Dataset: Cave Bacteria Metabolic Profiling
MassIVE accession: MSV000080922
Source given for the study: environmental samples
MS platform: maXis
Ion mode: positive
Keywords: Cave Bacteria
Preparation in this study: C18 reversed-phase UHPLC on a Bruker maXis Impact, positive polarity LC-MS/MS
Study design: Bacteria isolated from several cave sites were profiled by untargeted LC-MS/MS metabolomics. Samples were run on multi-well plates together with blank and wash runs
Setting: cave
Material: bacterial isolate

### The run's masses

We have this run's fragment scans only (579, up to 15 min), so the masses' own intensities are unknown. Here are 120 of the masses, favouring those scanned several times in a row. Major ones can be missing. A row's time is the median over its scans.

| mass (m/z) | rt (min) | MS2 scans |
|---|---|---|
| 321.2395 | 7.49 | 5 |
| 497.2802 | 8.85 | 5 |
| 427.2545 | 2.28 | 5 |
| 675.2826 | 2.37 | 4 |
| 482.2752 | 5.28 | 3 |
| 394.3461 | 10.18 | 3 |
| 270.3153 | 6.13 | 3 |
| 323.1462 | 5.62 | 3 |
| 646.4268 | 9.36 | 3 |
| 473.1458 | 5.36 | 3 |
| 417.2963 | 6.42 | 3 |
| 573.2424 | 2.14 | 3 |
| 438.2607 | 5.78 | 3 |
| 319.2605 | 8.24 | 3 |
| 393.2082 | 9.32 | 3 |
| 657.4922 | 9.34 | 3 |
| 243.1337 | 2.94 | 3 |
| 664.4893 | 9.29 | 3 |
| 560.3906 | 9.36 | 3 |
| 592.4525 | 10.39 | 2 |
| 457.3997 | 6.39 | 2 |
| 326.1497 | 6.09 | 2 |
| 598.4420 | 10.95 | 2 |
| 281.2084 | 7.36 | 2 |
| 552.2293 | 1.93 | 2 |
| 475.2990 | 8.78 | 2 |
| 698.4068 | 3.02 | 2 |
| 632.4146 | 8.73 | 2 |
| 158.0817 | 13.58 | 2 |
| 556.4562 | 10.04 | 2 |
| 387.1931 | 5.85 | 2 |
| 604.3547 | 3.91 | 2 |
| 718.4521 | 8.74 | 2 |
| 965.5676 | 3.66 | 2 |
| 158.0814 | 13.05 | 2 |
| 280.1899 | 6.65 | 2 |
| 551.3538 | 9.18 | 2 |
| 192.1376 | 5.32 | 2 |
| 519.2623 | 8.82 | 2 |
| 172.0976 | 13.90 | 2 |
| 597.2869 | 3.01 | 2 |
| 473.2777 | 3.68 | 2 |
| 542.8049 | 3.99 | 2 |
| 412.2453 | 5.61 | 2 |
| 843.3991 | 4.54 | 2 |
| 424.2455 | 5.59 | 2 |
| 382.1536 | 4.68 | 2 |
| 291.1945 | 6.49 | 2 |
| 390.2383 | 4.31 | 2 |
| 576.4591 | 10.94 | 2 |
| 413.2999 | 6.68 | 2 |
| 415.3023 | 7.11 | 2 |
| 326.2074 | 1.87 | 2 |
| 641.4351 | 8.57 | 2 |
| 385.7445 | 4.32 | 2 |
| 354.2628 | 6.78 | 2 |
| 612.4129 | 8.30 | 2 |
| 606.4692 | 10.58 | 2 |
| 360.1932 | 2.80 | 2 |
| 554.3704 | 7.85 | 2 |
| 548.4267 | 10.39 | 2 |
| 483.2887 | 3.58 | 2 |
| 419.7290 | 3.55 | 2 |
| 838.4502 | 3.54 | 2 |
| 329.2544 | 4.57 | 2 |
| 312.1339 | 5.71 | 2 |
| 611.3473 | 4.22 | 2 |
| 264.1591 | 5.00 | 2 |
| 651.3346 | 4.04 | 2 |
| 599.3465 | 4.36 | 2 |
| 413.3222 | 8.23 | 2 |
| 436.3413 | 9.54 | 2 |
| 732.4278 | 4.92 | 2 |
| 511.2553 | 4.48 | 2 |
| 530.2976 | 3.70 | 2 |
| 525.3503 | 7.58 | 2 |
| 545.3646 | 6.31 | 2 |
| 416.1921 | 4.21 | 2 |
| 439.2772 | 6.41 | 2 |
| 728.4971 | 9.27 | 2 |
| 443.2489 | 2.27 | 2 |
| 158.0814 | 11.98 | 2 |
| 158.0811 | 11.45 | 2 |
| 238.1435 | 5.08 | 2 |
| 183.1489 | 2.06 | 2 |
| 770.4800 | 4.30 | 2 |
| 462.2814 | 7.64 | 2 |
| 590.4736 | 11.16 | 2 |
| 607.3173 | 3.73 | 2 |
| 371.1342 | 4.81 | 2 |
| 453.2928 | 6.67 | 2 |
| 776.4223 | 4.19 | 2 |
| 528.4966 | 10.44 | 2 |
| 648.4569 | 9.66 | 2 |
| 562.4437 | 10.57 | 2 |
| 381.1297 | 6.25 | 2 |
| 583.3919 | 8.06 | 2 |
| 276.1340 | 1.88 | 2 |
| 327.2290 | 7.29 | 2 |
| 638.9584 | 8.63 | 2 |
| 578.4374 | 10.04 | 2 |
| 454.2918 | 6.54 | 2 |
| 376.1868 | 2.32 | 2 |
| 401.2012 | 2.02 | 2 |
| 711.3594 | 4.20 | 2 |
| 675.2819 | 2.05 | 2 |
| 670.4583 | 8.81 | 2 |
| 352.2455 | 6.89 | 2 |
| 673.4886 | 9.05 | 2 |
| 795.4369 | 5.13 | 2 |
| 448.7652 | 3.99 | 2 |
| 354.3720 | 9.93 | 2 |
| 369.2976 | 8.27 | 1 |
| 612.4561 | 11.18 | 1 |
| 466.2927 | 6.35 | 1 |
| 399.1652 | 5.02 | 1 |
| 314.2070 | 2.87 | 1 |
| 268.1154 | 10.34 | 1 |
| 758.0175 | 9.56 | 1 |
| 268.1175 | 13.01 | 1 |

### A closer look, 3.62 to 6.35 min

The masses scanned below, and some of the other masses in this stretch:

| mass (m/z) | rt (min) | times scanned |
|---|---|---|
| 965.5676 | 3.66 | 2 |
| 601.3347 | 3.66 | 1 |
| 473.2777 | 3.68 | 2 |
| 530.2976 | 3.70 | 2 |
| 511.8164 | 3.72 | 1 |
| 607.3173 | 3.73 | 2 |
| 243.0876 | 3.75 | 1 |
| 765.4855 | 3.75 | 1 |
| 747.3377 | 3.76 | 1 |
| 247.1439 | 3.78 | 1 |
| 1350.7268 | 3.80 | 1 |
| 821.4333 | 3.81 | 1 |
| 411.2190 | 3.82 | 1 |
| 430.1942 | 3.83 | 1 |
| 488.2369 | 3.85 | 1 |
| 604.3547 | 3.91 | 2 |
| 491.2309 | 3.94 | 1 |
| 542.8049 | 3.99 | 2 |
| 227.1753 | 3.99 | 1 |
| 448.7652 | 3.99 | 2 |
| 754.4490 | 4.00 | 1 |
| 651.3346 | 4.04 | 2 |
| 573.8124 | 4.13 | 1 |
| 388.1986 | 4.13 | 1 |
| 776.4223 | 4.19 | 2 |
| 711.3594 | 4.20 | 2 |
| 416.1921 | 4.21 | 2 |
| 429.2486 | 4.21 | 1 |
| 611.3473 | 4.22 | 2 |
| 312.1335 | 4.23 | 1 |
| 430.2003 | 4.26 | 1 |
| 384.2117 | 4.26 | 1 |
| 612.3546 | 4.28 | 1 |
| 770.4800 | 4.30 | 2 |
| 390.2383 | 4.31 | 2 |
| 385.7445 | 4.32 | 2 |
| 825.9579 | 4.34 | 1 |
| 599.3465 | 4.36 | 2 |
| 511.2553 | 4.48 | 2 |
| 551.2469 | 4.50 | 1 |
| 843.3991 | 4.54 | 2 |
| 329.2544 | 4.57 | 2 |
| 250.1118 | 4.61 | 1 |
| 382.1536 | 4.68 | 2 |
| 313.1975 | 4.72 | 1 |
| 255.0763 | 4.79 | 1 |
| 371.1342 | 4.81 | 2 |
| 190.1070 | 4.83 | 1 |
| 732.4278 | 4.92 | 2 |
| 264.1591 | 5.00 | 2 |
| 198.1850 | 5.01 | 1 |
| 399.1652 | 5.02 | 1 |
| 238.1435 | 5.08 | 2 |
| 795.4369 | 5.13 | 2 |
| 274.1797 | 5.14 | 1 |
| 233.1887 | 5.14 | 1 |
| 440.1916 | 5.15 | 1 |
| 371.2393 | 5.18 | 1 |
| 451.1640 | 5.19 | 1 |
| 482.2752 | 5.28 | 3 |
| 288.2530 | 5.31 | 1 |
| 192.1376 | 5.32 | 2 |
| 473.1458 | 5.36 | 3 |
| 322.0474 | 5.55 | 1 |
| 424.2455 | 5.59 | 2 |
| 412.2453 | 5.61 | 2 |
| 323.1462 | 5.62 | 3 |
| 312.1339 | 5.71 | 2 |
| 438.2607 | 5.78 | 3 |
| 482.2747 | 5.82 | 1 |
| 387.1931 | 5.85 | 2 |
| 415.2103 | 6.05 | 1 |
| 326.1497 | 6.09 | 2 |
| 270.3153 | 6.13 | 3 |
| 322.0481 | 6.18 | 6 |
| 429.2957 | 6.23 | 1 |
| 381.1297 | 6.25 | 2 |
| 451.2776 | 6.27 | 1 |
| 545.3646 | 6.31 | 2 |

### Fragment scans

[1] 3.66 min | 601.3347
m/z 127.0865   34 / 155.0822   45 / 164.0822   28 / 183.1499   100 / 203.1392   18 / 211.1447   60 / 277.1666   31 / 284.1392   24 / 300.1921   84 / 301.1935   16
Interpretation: Likely formula C30H44N6O7 ([M+H]+, ion C30H45N6O7+). Class: Polypeptides.
Chance of each structure for C30H44N6O7 [M+H]+:
CC(C)CC(NC(=O)C1CCCN1C(=O)C(Cc1ccccc1)NC(=O)C1CCCN1C(=O)CN)C(=O)NC(C)C(=O)O (in silico) 8%
CCC(C)C(NC(=O)C1CCCN1C(=O)C(Cc1ccccc1)NC(=O)C1CCCN1C(=O)CN)C(=O)NC(C)C(=O)O (in silico) 4%
none of these 88%
Peak formulas, by exact mass:
127.0865 C6H11N2O+
155.0822 C7H11N2O2+
164.0822 C8H10N3O+
183.1499 C10H19N2O+
203.1392 C9H19N2O3+
211.1447 C11H19N2O2+
284.1392 C16H18N3O2+
300.1921 C14H26N3O4+

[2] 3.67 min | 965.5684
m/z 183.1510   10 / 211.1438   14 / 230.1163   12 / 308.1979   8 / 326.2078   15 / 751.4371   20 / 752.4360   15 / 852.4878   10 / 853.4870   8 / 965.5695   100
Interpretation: [M+H]+ of C45H76N10O13; a weak lead is CCC(C)C(N)C(=O)N1CCCC1C(=O)N1CCCC1C(=O)NC(CC(C)C)C(=O)NC(C(=O)NC(CCC(N)=O)C(=O)NC(C(=O)N1CCCC1C(=O)NC(C(=O)O)C(C)C)C(C)O)C(C)O or something close to it.
Chance of each structure for C45H76N10O13 [M+H]+:
CCC(C)C(N)C(=O)N1CCCC1C(=O)N1CCCC1C(=O)NC(CC(C)C)C(=O)NC(C(=O)NC(CCC(N)=O)C(=O)NC(C(=O)N1CCCC1C(=O)NC(C(=O)O)C(C)C)C(C)O)C(C)O 18%
none of these 82%
Peak formulas, by exact mass:
183.1510 C10H19N2O+
965.5695 C45H77N10O13+ (precursor)

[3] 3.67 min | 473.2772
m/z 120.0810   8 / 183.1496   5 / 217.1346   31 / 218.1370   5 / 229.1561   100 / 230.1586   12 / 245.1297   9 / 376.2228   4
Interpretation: Likely formula C25H36N4O5 ([M+H]+, ion C25H37N4O5+). Class: Polypeptides.
Chance of each structure for C25H36N4O5 [M+H]+:
CCC(C)C(NC(=O)C1CCCN1C(=O)C(Cc1ccccc1)NC(=O)C1CCCN1)C(=O)O (in silico) 19%
CC(C)CC(NC(=O)C1CCCN1C(=O)C(Cc1ccccc1)NC(=O)C1CCCN1)C(=O)O (in silico) 3%
none of these 78%
Peak formulas, by exact mass:
120.0810 C8H10N+
183.1496 C10H19N2O+
217.1346 C13H17N2O+
245.1297 C14H17N2O2+
376.2228 C20H30N3O4+ (C5H7NO lost)

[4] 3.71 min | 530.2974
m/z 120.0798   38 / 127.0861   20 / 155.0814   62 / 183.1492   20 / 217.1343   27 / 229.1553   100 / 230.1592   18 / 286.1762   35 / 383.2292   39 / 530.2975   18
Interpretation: Likely formula C27H39N5O6 ([M+H]+, ion C27H40N5O6+).
Peak formulas, by exact mass:
120.0798 C8H10N+
127.0861 C6H11N2O+
155.0814 C7H11N2O2+
183.1492 C10H19N2O+
217.1343 C13H17N2O+
229.1553 C11H21N2O3+
286.1762 C13H24N3O4+
530.2975 C27H40N5O6+ (precursor)

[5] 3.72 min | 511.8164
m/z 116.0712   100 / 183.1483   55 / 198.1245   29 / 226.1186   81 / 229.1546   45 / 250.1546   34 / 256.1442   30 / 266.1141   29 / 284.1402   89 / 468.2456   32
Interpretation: By mass alone: 116.0712 C5H10NO2+.

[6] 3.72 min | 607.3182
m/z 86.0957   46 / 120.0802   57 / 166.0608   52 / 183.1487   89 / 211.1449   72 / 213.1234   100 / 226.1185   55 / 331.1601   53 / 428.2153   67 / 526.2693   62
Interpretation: By mass alone: 86.0957 C5H12N+. Often a marker: 86.0957 (leucine or isoleucine immonium); isomers are possible.

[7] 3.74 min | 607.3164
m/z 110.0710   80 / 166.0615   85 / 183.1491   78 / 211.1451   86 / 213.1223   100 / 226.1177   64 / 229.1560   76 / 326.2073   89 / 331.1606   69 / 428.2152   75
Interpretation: Unassigned.

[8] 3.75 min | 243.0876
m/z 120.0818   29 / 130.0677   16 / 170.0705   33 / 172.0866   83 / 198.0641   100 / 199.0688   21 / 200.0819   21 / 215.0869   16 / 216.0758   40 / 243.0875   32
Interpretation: Formula C12H10N4O2, ion [M+H]+. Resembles lumichrome (Cc1cc2nc3nc(O)nc(O)c3nc2cc1C) but not peak for peak; possibly an isomer.
Peak formulas, by exact mass:
170.0705 C10H8N3+ (C2H3NO2 lost)
172.0866 C10H10N3+ (C2HNO2 lost)
198.0641 C11H8N3O+ (CH3NO lost)
200.0819 C11H10N3O+ (HNCO lost)
216.0758 C11H10N3O2+ (HCN lost)
243.0875 C12H11N4O2+ (precursor)

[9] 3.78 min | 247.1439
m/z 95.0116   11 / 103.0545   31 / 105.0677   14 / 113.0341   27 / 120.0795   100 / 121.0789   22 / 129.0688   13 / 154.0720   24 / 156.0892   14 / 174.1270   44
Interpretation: Tentative composition C14H19N2O2+.
Peak formulas, by exact mass:
95.0116 C5H3O2+
103.0545 C8H7+
105.0677 C3H9N2O2+
113.0341 C4H5N2O2+
120.0795 C8H10N+
129.0688 C10H9+
174.1270 C12H16N+ (C2H3NO2 lost)

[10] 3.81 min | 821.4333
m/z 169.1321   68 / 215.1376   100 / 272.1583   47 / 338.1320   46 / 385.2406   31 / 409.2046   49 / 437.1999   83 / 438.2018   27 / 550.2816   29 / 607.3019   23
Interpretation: Likely formula C38H60N8O12 ([M+H]+, ion C38H61N8O12+).
Chance of each structure for C38H60N8O12 [M+H]+:
CC(C)CC(NC(=O)C(NC(=O)C1CCCN1C(=O)C(CCC(=O)O)NC(=O)C1CCC(=O)N1)C(C)C)C(=O)NCC(=O)N1CCCC1C(=O)NC(C(=O)O)C(C)C (in silico) 20%
none of these 80%

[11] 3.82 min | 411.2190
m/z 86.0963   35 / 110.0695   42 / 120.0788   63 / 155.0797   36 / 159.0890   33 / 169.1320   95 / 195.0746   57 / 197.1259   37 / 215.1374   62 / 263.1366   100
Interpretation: By mass alone: 86.0963 C5H12N+. Often a marker: 86.0963 (leucine or isoleucine immonium); isomers are possible.

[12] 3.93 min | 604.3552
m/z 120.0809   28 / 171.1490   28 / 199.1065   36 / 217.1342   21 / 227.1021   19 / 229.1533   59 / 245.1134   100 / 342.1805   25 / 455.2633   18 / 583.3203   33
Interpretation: No annotation.

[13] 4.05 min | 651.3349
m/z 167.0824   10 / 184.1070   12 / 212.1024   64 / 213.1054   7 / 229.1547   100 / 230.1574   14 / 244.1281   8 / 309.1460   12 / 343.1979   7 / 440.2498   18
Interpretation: Likely formula C30H46N6O10 ([M+H]+, ion C30H47N6O10+). A better scan would help confirm this.
Peak formulas, by exact mass:
167.0824 C8H11N2O2+
184.1070 C8H14N3O2+
212.1024 C9H14N3O3+
229.1547 C11H21N2O3+

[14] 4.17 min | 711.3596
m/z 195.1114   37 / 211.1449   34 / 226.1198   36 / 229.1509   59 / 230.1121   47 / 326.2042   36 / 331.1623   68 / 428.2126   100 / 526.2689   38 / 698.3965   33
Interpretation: No confident match or formula.

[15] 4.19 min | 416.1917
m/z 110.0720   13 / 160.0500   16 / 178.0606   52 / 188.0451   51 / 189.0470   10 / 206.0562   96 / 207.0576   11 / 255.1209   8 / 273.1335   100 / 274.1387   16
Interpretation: Likely formula C20H25N5O5 ([M+H]+, ion C20H26N5O5+). Class: Carboxylic acids and derivatives.
Peak formulas, by exact mass:
110.0720 C5H8N3+
160.0500 C8H6N3O+
178.0606 C8H8N3O2+
188.0451 C9H6N3O2+
206.0562 C9H8N3O3+
255.1209 C13H19O5+
273.1335 C14H17N4O2+

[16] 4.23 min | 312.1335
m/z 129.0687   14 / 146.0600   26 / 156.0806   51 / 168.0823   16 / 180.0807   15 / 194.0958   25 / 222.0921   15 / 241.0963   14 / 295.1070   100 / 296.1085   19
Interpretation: Ion formula C17H18N3O3+; adduct and structure open.
Peak formulas, by exact mass:
129.0687 C10H9+
146.0600 C9H8NO+
156.0806 C11H10N+
168.0823 C12H10N+
180.0807 C13H10N+
194.0958 C14H12N+
222.0921 C15H12NO+ (C2H6N2O2 lost)
241.0963 C14H13N2O2+ (C3H5NO lost)
295.1070 C17H15N2O3+ (NH3 lost)

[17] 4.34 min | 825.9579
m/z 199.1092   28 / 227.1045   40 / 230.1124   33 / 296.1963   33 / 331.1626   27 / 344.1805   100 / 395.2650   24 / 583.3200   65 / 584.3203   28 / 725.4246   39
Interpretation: No annotation.

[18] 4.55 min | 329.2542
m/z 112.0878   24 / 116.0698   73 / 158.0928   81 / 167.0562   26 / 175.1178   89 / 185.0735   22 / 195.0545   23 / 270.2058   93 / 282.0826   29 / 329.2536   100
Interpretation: Likely formula C16H32N4O3 ([M+H]+, ion C16H33N4O3+).
Chance of each structure for C16H32N4O3 [M+H]+:
C10:0 N-Acyl Arginine, CCCCCCCCCC(=O)NC(CCCNC(=N)N)C(=O)O (in silico) 11%
none of these 89%
Peak formulas, by exact mass:
112.0878 C5H10N3+
116.0698 C5H10NO2+
158.0928 C6H12N3O2+
175.1178 C6H15N4O2+
270.2058 C15H28NO3+ (CH5N3 lost)
329.2536 C16H33N4O3+ (precursor)

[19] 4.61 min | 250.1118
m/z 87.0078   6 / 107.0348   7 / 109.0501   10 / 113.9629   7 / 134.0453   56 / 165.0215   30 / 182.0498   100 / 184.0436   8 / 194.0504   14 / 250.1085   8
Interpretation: Likely formula C11H15N5S ([M+H]+, ion C11H16N5S+). Class: Imidazopyrimidines.
Chance of each structure for C11H15N5S [M+H]+:
N-(3-methylbut-2-enyl)-2-methylsulfanyl-7H-purin-6-amine, CSc1nc(NCC=C(C)C)c2[nH]cnc2n1 34%
none of these 66%
Peak formulas, by exact mass:
107.0348 C4H3N4+
109.0501 C4H5N4+
134.0453 C5H4N5+
165.0215 C6H5N4S+ (C5H11N lost)
182.0498 C6H8N5S+ (C5H8 lost)
194.0504 C7H8N5S+ (C4H8 lost)

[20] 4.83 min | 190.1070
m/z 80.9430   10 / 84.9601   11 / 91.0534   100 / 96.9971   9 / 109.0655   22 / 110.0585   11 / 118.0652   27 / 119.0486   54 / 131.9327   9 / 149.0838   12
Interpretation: Tentative composition C8H16NO4+.
Peak formulas, by exact mass:
91.0534 C7H7+
109.0655 C7H9O+
110.0585 C6H8NO+
118.0652 C8H8N+
119.0486 C8H7O+

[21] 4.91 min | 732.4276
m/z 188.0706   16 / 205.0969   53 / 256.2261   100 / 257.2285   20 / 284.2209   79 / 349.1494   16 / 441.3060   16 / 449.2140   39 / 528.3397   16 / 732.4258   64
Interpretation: Likely formula C36H57N7O9 ([M+H]+, ion C36H58N7O9+).
Peak formulas, by exact mass:
188.0706 C11H10NO2+
205.0969 C11H13N2O2+
732.4258 C36H58N7O9+ (precursor)

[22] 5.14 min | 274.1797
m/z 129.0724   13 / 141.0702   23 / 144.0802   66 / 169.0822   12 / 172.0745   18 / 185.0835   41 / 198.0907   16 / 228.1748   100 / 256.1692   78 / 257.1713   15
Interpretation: Likely formula C17H23NO2 ([M+H]+, ion C17H24NO2+).
Peak formulas, by exact mass:
141.0702 C11H9+
144.0802 C10H10N+
172.0745 C11H10NO+
228.1748 C16H22N+ (CH2O2 lost)
256.1692 C17H22NO+ (H2O lost)

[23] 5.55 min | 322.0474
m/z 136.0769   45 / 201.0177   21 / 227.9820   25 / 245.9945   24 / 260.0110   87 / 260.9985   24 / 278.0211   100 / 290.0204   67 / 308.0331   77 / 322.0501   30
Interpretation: Candidate ion formulas, none certain: C15H13ClNO5+, score 0.08. Mass differences fit CH4O to 290.0204.

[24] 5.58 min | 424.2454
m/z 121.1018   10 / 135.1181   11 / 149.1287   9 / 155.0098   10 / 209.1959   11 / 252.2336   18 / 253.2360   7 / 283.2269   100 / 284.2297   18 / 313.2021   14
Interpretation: [M+H]+ of LPE 14:1, C19H38NO7P (rule-based lipid annotation). The chain is known only by its carbons and double bonds.
Peak formulas, by exact mass:
121.1018 C9H13+
135.1181 C10H15+
155.0098 C3H8O5P+
252.2336 C16H30NO+
283.2269 C17H31O3+

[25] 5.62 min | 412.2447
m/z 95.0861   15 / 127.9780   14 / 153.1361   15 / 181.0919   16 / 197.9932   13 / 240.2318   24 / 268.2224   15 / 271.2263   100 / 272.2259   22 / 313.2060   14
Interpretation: Level 3: LPE 13:0 | C18H38NO7P | [M+H]+. Branching and the place of the chain on the backbone are not determined.
Peak formulas, by exact mass:
95.0861 C7H11+
240.2318 C15H30NO+
271.2263 C16H31O3+

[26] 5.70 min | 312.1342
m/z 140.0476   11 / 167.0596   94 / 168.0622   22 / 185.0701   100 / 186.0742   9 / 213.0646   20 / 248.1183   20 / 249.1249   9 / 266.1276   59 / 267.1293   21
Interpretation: Tentatively CC(C)C(NC(=O)c1cc2c(cn1)[nH]c1ccccc12)C(=O)O (C17H17N3O3, [M+H]+).
Chance of each structure for C17H17N3O3 [M+H]+:
CC(C)C(NC(=O)c1cc2c(cn1)[nH]c1ccccc12)C(=O)O 55%
CC(C)C(NC(=O)c1nccc2c1[nH]c1ccccc12)C(=O)O (in silico) 5%
none of these 40%
Peak formulas, by exact mass:
167.0596 C11H7N2+
185.0701 C11H9N2O+
213.0646 C12H9N2O2+ (C5H9NO lost)
248.1183 C16H14N3+ (CH2O2 + H2O lost)
266.1276 C16H16N3O+ (CH2O2 lost)

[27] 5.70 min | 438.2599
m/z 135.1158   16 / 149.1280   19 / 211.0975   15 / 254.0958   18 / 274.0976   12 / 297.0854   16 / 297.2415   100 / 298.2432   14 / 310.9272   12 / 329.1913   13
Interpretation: Fragments are those of a lysophosphatidylethanolamine. Mass fits LPE 15:1, C20H40NO7P, as [M+H]+. Double-bond position and branching are not determined.
Peak formulas, by exact mass:
135.1158 C10H15+
211.0975 C11H15O4+
297.2415 C18H33O3+
329.1913 C17H30O4P+

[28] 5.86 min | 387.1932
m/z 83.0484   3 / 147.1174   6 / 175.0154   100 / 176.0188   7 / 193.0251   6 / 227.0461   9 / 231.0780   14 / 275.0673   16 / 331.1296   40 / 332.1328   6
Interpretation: Tentative composition C19H32O6P+.
Chance of each structure for C19H31O6P [M+H]+:
CC(C)(C)c1ccc(OP2(=O)OCC(CO)(CO)CO2)c(C(C)(C)C)c1 (in silico) 18%
none of these 82%
Peak formulas, by exact mass:
147.1174 C11H15+
175.0154 C6H8O4P+
193.0251 C6H10O5P+
227.0461 C10H12O4P+
231.0780 C10H16O4P+
275.0673 C11H16O6P+
331.1296 C15H24O6P+ (C4H8 lost)

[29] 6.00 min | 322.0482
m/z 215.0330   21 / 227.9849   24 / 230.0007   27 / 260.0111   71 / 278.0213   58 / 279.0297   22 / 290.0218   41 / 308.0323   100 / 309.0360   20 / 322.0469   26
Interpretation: Candidate ion formulas, none certain: C13H12N3O5S+, score 0.48. Mass differences fit CH4O to 290.0218.

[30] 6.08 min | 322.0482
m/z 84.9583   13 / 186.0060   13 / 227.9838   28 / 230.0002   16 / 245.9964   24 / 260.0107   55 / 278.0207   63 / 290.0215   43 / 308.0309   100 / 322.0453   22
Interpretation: Candidate ion formulas, none certain: C13H12N3O5S+, score 0.44. Mass differences fit CH4O to 290.0215.

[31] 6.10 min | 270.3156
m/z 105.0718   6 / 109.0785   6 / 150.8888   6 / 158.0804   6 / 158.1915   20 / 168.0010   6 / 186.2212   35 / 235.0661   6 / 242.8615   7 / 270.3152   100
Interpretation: Tentative composition C18H40N+.

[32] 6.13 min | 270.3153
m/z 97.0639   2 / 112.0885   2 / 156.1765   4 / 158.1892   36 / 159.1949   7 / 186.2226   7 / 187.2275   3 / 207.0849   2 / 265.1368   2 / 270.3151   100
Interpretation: Tentative composition C18H40N+.
Peak formulas, by exact mass:
156.1765 C10H22N+
158.1892 C10H24N+
186.2226 C12H28N+ (C6H12 lost)
270.3151 C18H40N+ (precursor)

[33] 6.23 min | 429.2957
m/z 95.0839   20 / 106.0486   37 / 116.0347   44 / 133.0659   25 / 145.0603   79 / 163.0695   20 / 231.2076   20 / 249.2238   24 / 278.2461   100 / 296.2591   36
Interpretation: Likely formula C22H40N2O6 ([M+H]+, ion C22H41N2O6+). Class: Carboxylic acids and derivatives. A better scan would help confirm this.
Peak formulas, by exact mass:
95.0839 C7H11+
106.0486 C3H8NO3+
116.0347 C4H6NO3+
133.0659 C9H9O+
145.0603 C5H9N2O3+
231.2076 C12H27N2O2+
249.2238 C17H29O+
278.2461 C18H32NO+
296.2591 C18H34NO2+

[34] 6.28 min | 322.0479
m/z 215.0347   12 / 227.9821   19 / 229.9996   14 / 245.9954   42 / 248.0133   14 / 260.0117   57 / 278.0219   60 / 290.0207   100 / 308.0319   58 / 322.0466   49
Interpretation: Candidate ion formulas, none certain: C13H12N3O5S+, score 0.37. Mass differences fit CH4O to 290.0207.

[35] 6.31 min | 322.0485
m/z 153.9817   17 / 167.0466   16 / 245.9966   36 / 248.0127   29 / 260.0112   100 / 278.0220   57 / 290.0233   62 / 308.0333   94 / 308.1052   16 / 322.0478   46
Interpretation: Candidate ion formulas, none certain: C13H12N3O5S+, score 0.59. If right, neutral C13H11N3O5S, [M+H]+. Assuming C13H12N3O5S+: peaks explained: 308.0333 C12H10N3O5S+, 290.0233 C12H8N3O4S+, 278.0220 C11H8N3O4S+, 260.0112 C11H6N3O3S+, 248.0127 C10H6N3O3S+, 167.0466 C7H7N2O3+, 153.9817 C2H4NO5S+. Mass differences fit CH4O to 290.0233.

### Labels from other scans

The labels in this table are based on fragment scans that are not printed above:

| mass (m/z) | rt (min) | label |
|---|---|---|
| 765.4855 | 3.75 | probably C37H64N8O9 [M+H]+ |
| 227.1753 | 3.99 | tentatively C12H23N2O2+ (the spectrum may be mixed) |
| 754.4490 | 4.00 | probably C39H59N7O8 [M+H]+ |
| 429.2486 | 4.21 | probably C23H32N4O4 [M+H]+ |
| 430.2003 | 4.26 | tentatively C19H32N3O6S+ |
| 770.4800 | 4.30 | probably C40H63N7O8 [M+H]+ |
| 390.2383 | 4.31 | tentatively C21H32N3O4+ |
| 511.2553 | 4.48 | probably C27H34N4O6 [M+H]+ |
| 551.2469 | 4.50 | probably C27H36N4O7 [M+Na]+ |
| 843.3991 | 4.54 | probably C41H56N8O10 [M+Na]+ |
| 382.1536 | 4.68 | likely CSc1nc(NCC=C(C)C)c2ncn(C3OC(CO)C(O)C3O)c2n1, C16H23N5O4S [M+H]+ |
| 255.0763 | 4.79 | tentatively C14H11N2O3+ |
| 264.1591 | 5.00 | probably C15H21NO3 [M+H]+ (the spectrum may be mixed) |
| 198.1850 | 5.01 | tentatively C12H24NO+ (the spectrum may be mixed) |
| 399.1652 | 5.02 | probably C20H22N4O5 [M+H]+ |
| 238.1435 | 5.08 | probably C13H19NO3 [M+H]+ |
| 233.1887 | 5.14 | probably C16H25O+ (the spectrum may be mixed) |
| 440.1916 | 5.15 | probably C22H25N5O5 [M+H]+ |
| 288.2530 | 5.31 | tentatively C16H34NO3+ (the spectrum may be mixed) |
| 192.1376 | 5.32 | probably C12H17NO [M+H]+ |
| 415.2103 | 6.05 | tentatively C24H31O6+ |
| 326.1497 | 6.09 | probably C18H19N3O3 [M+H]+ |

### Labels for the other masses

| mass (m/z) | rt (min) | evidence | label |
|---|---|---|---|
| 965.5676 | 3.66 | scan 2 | tentatively CCC(C)C(N)C(=O)N1CCCC1C(=O)N1CCCC1C(=O)NC(CC(C)C)C(=O)NC(C(=O)NC(CCC(N)=O)C(=O)NC(C(=O)N1CCCC1C(=O)NC(C(=O)O)C(C)C)C(C)O)C(C)O or an isomer, C45H76N10O13 [M+H]+ |
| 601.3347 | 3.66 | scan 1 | probably C30H44N6O7 [M+H]+ |
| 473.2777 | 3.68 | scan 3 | probably C25H36N4O5 [M+H]+ |
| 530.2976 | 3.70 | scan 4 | probably C27H39N5O6 [M+H]+ |
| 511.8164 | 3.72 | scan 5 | unknown |
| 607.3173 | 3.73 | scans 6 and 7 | unknown |
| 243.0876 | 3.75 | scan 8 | tentatively lumichrome or an isomer, C12H10N4O2 [M+H]+ |
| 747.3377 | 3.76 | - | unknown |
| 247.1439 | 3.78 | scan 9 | tentatively C14H19N2O2+ |
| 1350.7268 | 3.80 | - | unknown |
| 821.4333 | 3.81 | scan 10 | probably C38H60N8O12 [M+H]+ |
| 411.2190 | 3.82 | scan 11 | unknown |
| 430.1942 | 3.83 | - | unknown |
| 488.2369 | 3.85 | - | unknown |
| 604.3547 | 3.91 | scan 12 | unknown |
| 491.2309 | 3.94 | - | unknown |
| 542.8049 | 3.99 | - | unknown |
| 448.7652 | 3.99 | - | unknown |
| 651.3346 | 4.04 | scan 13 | probably C30H46N6O10 [M+H]+ |
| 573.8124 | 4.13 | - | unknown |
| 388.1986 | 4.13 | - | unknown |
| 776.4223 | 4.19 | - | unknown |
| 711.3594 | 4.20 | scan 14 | unknown |
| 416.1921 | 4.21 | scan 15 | probably C20H25N5O5 [M+H]+ |
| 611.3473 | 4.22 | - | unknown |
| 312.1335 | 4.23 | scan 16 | C17H18N3O3+ |
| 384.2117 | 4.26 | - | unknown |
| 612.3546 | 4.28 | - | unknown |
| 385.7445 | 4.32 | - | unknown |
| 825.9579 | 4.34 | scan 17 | unknown |
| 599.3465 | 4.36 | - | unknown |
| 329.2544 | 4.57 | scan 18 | probably C16H32N4O3 [M+H]+ |
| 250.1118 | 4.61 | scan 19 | probably C11H15N5S [M+H]+ |
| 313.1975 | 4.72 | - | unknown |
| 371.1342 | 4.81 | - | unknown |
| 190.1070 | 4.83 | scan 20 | tentatively C8H16NO4+ |
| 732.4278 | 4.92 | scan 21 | probably C36H57N7O9 [M+H]+ |
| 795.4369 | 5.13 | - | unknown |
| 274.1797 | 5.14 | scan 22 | probably C17H23NO2 [M+H]+ |
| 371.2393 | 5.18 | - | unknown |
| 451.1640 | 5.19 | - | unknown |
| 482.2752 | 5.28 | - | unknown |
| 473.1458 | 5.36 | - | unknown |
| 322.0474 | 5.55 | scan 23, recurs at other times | unknown (perhaps background, or a peak's tail) |
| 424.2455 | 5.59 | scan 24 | LPE 14:1, C19H38NO7P [M+H]+ |
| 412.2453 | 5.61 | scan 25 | LPE 13:0, C18H38NO7P [M+H]+ |
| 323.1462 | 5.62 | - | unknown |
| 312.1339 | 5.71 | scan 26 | tentatively CC(C)C(NC(=O)c1cc2c(cn1)[nH]c1ccccc12)C(=O)O, C17H17N3O3 [M+H]+ |
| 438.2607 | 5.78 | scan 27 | LPE 15:1, C20H40NO7P [M+H]+ |
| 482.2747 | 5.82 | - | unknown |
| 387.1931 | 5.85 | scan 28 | tentatively C19H32O6P+ |
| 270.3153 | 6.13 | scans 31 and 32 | tentatively C18H40N+ |
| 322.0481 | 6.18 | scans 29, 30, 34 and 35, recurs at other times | unknown (perhaps background, or a peak's tail) |
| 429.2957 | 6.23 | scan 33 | probably C22H40N2O6 [M+H]+ |
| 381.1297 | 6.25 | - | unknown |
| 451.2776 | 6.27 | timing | probably [M+Na]+ of the molecule that gives 429.2957 (C22H40N2O6) |
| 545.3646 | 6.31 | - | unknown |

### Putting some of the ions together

- At 6.23 min, 2 masses probably come from one molecule, C22H40N2O6: 429.2957 [M+H]+ and 451.2776 [M+Na]+.